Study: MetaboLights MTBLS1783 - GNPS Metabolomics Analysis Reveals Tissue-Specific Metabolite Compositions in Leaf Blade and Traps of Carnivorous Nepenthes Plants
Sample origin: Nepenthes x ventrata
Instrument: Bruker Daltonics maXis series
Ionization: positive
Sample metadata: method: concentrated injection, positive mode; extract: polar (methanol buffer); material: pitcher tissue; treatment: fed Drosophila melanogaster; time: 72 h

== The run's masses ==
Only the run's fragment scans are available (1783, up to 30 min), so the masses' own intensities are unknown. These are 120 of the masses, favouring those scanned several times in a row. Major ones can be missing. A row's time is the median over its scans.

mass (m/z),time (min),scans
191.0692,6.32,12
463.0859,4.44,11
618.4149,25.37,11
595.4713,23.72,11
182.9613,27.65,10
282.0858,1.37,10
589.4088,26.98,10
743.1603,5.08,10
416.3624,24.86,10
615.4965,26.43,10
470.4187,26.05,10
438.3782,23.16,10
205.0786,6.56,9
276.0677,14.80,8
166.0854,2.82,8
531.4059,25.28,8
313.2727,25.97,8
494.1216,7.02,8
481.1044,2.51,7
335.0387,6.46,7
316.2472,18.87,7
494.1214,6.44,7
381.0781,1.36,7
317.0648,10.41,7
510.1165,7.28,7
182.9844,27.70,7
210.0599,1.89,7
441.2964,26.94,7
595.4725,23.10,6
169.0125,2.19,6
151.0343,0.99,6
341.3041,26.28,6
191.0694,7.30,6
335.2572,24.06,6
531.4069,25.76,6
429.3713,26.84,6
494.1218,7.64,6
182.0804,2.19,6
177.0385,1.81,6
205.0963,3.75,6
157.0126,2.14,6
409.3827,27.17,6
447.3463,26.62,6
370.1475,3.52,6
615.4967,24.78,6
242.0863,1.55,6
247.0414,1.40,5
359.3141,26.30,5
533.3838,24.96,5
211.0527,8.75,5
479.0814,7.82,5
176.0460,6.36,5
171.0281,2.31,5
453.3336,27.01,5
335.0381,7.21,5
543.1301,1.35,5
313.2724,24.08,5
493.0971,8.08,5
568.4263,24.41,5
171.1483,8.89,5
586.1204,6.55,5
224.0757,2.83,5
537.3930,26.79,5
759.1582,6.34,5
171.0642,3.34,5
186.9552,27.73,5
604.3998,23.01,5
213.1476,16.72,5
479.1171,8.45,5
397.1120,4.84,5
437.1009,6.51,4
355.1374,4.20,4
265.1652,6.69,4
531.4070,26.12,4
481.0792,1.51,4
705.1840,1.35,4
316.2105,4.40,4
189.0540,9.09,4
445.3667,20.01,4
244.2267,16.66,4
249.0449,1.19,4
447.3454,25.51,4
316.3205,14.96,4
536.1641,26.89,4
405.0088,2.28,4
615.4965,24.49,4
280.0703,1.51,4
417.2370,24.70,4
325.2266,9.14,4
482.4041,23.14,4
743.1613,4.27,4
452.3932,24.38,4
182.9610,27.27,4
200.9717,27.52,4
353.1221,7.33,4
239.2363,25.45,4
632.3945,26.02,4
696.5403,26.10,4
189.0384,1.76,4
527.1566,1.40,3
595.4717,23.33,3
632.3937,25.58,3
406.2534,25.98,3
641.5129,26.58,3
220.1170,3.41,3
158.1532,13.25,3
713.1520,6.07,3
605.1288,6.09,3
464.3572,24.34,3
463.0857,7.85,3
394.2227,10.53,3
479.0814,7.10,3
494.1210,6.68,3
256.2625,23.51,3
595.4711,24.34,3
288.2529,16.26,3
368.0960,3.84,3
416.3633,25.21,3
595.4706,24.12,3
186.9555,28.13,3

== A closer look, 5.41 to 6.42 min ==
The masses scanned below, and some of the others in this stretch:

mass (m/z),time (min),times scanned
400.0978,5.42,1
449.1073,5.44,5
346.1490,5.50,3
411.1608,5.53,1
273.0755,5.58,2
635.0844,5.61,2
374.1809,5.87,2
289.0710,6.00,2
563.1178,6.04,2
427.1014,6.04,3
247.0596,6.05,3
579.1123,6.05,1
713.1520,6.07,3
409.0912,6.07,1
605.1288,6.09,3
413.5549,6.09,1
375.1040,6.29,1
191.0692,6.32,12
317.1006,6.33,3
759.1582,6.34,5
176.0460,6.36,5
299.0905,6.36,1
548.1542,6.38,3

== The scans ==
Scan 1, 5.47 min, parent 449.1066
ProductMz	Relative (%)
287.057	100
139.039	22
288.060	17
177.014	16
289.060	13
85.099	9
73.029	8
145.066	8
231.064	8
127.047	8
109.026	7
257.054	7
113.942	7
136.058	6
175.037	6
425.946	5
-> Ion formula C21H21O11+; adduct and structure open. A better scan would help confirm this.

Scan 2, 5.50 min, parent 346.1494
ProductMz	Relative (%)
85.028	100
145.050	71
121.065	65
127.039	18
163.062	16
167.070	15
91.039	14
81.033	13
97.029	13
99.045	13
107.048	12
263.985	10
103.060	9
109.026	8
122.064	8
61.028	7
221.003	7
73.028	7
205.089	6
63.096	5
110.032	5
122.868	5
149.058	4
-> Peaks explained: 145.050 C6H9O4+, 127.039 C6H7O3+, 121.065 C8H9O+, 85.028 C4H5O2+. Ion C15H24NO8+, likely [M+NH4]+ of C15H20O8; structure open. Confidence 0.97.
Candidates for C15H20O8 [M+NH4]+, with the chance of each: 0.14 3-phenyllactyl-glucose, O=C(OC1OC(CO)C(O)C(O)C1O)C(O)Cc1ccccc1 | 0.06 O=C(O)C(Cc1ccccc1)OC1OC(CO)C(O)C(O)C1O (in silico) | 0.03 O=C(O)C(COC1OC(CO)C(O)C(O)C1O)c1ccccc1 | 0.77 something else

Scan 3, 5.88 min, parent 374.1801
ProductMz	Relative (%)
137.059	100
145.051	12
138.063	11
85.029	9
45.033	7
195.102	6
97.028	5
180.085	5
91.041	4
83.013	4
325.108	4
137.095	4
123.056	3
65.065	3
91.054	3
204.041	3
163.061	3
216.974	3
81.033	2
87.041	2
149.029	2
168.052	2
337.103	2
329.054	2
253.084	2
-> Fragments: 195.102 C11H15O3+, 137.059 C8H9O2+, 97.028 C5H5O2+, 45.033 C2H5O+. [M+NH4]+ of C17H24O8; a weak lead is Zingerone I(2)-glucopyranoside, COc1cc(CCC(C)=O)ccc1OC1OC(CO)C(O)C(O)C1O or something close to it. Confidence 0.64. Class: Organooxygen compounds.

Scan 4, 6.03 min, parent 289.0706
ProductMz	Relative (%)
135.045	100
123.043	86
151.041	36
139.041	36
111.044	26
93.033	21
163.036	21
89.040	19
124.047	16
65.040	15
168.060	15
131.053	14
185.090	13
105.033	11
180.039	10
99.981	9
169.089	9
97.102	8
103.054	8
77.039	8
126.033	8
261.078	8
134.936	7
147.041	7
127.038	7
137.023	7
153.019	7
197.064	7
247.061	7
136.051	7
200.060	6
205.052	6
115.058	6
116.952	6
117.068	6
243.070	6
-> Ion formula C15H13O6+; adduct and structure open. A better scan would help confirm this. Confidence 0.95.
Candidates for C15H12O6 [M+H]+, with the chance of each: 0.06 O=C1c2cc(O)cc(O)c2OCC1c1ccc(O)c(O)c1 | 0.04 CC1(c2ccc(O)c(O)c2)Oc2cc(O)cc(O)c2C1=O | 0.03 Dalbergioidin, O=C1c2c(O)cc(O)cc2OCC1c1ccc(O)cc1O | 0.87 something else

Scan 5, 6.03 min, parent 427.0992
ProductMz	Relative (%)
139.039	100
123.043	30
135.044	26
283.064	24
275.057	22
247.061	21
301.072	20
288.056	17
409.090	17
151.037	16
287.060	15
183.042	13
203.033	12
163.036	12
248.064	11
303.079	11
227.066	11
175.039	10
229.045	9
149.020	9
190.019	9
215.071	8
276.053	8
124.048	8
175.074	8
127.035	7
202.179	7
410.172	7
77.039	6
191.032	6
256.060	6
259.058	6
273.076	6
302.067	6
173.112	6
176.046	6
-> Precursor loses H2O to 409.090. Tentative composition C20H20NaO9+. Confidence 0.68.

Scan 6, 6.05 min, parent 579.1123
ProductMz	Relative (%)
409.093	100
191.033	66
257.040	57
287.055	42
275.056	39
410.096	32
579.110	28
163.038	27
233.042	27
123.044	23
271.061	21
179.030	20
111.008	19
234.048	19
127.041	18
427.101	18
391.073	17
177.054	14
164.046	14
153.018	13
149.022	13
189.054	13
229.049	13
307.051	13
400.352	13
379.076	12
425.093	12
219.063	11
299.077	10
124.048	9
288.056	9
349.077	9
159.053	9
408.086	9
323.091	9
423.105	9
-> Small ions: 123.044 C7H7O2+, 111.008 C5H3O3+.

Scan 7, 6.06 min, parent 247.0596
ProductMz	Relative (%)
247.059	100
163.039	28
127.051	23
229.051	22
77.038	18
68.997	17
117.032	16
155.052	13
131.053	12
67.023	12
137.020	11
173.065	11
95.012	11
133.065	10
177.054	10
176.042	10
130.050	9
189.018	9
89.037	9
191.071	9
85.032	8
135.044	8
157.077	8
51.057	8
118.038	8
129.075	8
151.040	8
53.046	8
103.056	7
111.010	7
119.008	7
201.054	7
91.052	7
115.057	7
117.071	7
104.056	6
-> Precursor loses CH2O2 to 201.054. Fragments: 163.039 C9H7O3+, 117.032 C8H5O+, 77.038 C6H5+, 68.997 C3HO2+. [M+H]+ of C13H10O5; best candidate, uncertain: hispidin, O=c1cc(O)cc(C=Cc2ccc(O)c(O)c2)o1.

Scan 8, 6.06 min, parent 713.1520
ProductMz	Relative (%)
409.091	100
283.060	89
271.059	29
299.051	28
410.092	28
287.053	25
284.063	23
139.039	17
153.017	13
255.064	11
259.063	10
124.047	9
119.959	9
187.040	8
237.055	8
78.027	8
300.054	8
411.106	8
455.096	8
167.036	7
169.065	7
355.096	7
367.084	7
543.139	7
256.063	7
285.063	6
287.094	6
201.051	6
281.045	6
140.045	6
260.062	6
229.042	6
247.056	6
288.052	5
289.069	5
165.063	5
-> Peaks explained: 409.091 C22H17O8+, 283.060 C16H11O5+, 271.059 C15H11O5+. Ion C37H29O15+, likely [M+H]+ of C37H28O15; structure open. Confidence 0.86.

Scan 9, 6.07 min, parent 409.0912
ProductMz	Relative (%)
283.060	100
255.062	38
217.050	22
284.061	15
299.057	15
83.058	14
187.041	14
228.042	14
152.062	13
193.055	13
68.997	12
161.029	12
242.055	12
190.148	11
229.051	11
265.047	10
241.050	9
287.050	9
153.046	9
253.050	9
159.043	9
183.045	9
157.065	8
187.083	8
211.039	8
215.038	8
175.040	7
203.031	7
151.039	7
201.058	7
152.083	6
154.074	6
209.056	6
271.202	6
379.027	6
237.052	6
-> Fragments: 283.060 C16H11O5+, 265.047 C16H9O4+, 253.050 C15H9O4+, 241.050 C14H9O4+, 217.050 C12H9O4+, 68.997 C3HO2+. Tentative composition C22H17O8+. Confidence 0.59.
Candidates for C22H16O8 [M+H]+, with the chance of each: 0.06 COc1cc(C(=O)O)cc(OC(=O)c2ccc3c(c2)Oc2ccccc2O3)c1OC | 0.04 Cc1cc(O)c(-c2c(-c3ccc4c(c3)OCCO4)oc3cc(C)oc(=O)c23)c(=O)o1 | 0.90 something else

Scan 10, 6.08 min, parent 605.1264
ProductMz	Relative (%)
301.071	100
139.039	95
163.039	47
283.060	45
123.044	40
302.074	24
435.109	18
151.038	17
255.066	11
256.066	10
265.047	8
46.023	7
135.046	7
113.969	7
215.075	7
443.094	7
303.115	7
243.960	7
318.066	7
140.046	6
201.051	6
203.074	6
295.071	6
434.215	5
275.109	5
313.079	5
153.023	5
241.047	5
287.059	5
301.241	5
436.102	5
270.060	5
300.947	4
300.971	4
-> Peaks explained: 301.071 C16H13O6+, 283.060 C16H11O5+, 163.039 C9H7O3+, 139.039 C7H7O3+. Ion C31H25O13+, likely [M+H]+ of C31H24O13; structure open. Confidence 0.93. Class: Flavonoids.

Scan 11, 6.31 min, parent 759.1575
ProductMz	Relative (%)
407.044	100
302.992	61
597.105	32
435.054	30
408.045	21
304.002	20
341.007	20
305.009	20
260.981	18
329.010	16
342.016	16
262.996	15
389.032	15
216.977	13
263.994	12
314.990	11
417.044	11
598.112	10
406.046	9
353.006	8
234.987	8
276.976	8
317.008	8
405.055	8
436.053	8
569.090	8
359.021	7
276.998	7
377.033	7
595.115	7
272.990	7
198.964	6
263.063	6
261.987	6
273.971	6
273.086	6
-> Precursor loses C6H10O5 to 597.105, C12H20O10 to 435.054.

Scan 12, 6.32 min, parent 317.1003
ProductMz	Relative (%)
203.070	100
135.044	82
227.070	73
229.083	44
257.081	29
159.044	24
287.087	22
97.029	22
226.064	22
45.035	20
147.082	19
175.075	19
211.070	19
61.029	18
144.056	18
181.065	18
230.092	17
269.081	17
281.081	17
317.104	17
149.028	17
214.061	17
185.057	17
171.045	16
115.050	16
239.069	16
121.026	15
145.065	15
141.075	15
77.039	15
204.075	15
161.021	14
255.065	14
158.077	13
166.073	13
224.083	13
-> Fragment formulas: 227.070 C14H11O3+, 203.070 C12H11O3+, 135.044 C8H7O2+. Ion C17H17O6+, likely [M+H]+ of C17H16O6; structure open. Confidence 0.84.

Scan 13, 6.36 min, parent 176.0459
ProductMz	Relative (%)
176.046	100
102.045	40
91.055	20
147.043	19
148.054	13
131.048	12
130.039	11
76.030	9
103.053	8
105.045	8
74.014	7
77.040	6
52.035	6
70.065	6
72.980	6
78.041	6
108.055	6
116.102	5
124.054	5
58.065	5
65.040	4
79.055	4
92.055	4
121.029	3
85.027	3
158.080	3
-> Precursor loses C2H2O3 to 102.045. Small ions: 103.053 C8H7+, 79.055 C6H7+, 70.065 C4H8N+, 58.065 C3H8N+. Tentative formulas, best first: C6H11NO3P+, score 0.24.

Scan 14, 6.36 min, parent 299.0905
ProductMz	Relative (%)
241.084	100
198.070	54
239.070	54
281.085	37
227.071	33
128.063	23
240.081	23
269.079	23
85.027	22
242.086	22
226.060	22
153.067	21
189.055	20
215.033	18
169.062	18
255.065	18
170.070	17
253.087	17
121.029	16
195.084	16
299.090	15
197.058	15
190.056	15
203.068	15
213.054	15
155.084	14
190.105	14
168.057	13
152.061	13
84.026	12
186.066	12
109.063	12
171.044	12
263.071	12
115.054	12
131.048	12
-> Precursor loses CH2O to 269.079, C2H4O2 to 239.070. Assigned ions: 269.079 C16H13O4+, 241.084 C15H13O3+, 239.070 C15H11O3+. Ion formula C17H15O5+; adduct and structure open.

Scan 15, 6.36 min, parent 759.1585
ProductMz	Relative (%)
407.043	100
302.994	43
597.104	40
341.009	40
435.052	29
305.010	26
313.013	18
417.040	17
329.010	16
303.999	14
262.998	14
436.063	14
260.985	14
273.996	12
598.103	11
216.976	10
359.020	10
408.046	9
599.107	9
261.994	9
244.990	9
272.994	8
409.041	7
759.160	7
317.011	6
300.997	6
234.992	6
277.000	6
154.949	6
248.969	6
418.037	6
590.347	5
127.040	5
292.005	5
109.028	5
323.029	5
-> Precursor loses C6H10O5 to 597.104, C12H20O10 to 435.052.

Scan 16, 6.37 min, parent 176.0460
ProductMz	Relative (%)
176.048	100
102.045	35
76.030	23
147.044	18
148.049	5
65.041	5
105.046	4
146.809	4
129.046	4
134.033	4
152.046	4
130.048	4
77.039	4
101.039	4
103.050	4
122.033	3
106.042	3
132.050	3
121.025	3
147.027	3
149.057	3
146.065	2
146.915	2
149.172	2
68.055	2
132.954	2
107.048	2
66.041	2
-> Precursor loses C2H2O3 to 102.045. Small ions: 101.039 C8H5+.

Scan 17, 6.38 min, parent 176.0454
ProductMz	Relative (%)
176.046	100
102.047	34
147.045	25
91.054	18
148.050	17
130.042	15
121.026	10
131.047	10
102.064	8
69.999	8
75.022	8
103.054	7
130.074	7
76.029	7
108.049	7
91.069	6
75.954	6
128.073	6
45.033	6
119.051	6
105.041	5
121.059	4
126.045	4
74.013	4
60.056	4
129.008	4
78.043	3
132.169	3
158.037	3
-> Precursor loses CO to 148.050. Tentative composition C8H6N3O2+. A better scan would help confirm this.

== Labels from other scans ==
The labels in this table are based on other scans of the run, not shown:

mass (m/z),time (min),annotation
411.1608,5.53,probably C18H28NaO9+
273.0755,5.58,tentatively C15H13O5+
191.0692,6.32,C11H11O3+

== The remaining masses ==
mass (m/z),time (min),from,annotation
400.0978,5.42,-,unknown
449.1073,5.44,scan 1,probably C21H21O11+
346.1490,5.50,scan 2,probably C15H20O8 [M+NH4]+
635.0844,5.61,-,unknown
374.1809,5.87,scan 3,"tentatively Zingerone I(2)-glucopyranoside or an isomer, C17H24O8 [M+NH4]+"
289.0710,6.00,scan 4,probably C15H13O6+
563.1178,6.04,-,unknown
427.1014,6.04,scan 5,tentatively C20H20NaO9+
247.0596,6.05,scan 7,"tentatively hispidin, C13H10O5 [M+H]+"
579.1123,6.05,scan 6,unknown
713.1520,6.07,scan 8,probably C37H28O15 [M+H]+
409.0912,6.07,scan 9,tentatively C22H17O8+
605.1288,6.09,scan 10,probably C31H24O13 [M+H]+
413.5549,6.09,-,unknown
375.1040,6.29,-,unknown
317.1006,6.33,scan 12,probably C17H16O6 [M+H]+
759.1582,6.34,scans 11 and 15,unknown
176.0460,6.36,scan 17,tentatively C8H6N3O2+
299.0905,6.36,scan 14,probably C17H15O5+
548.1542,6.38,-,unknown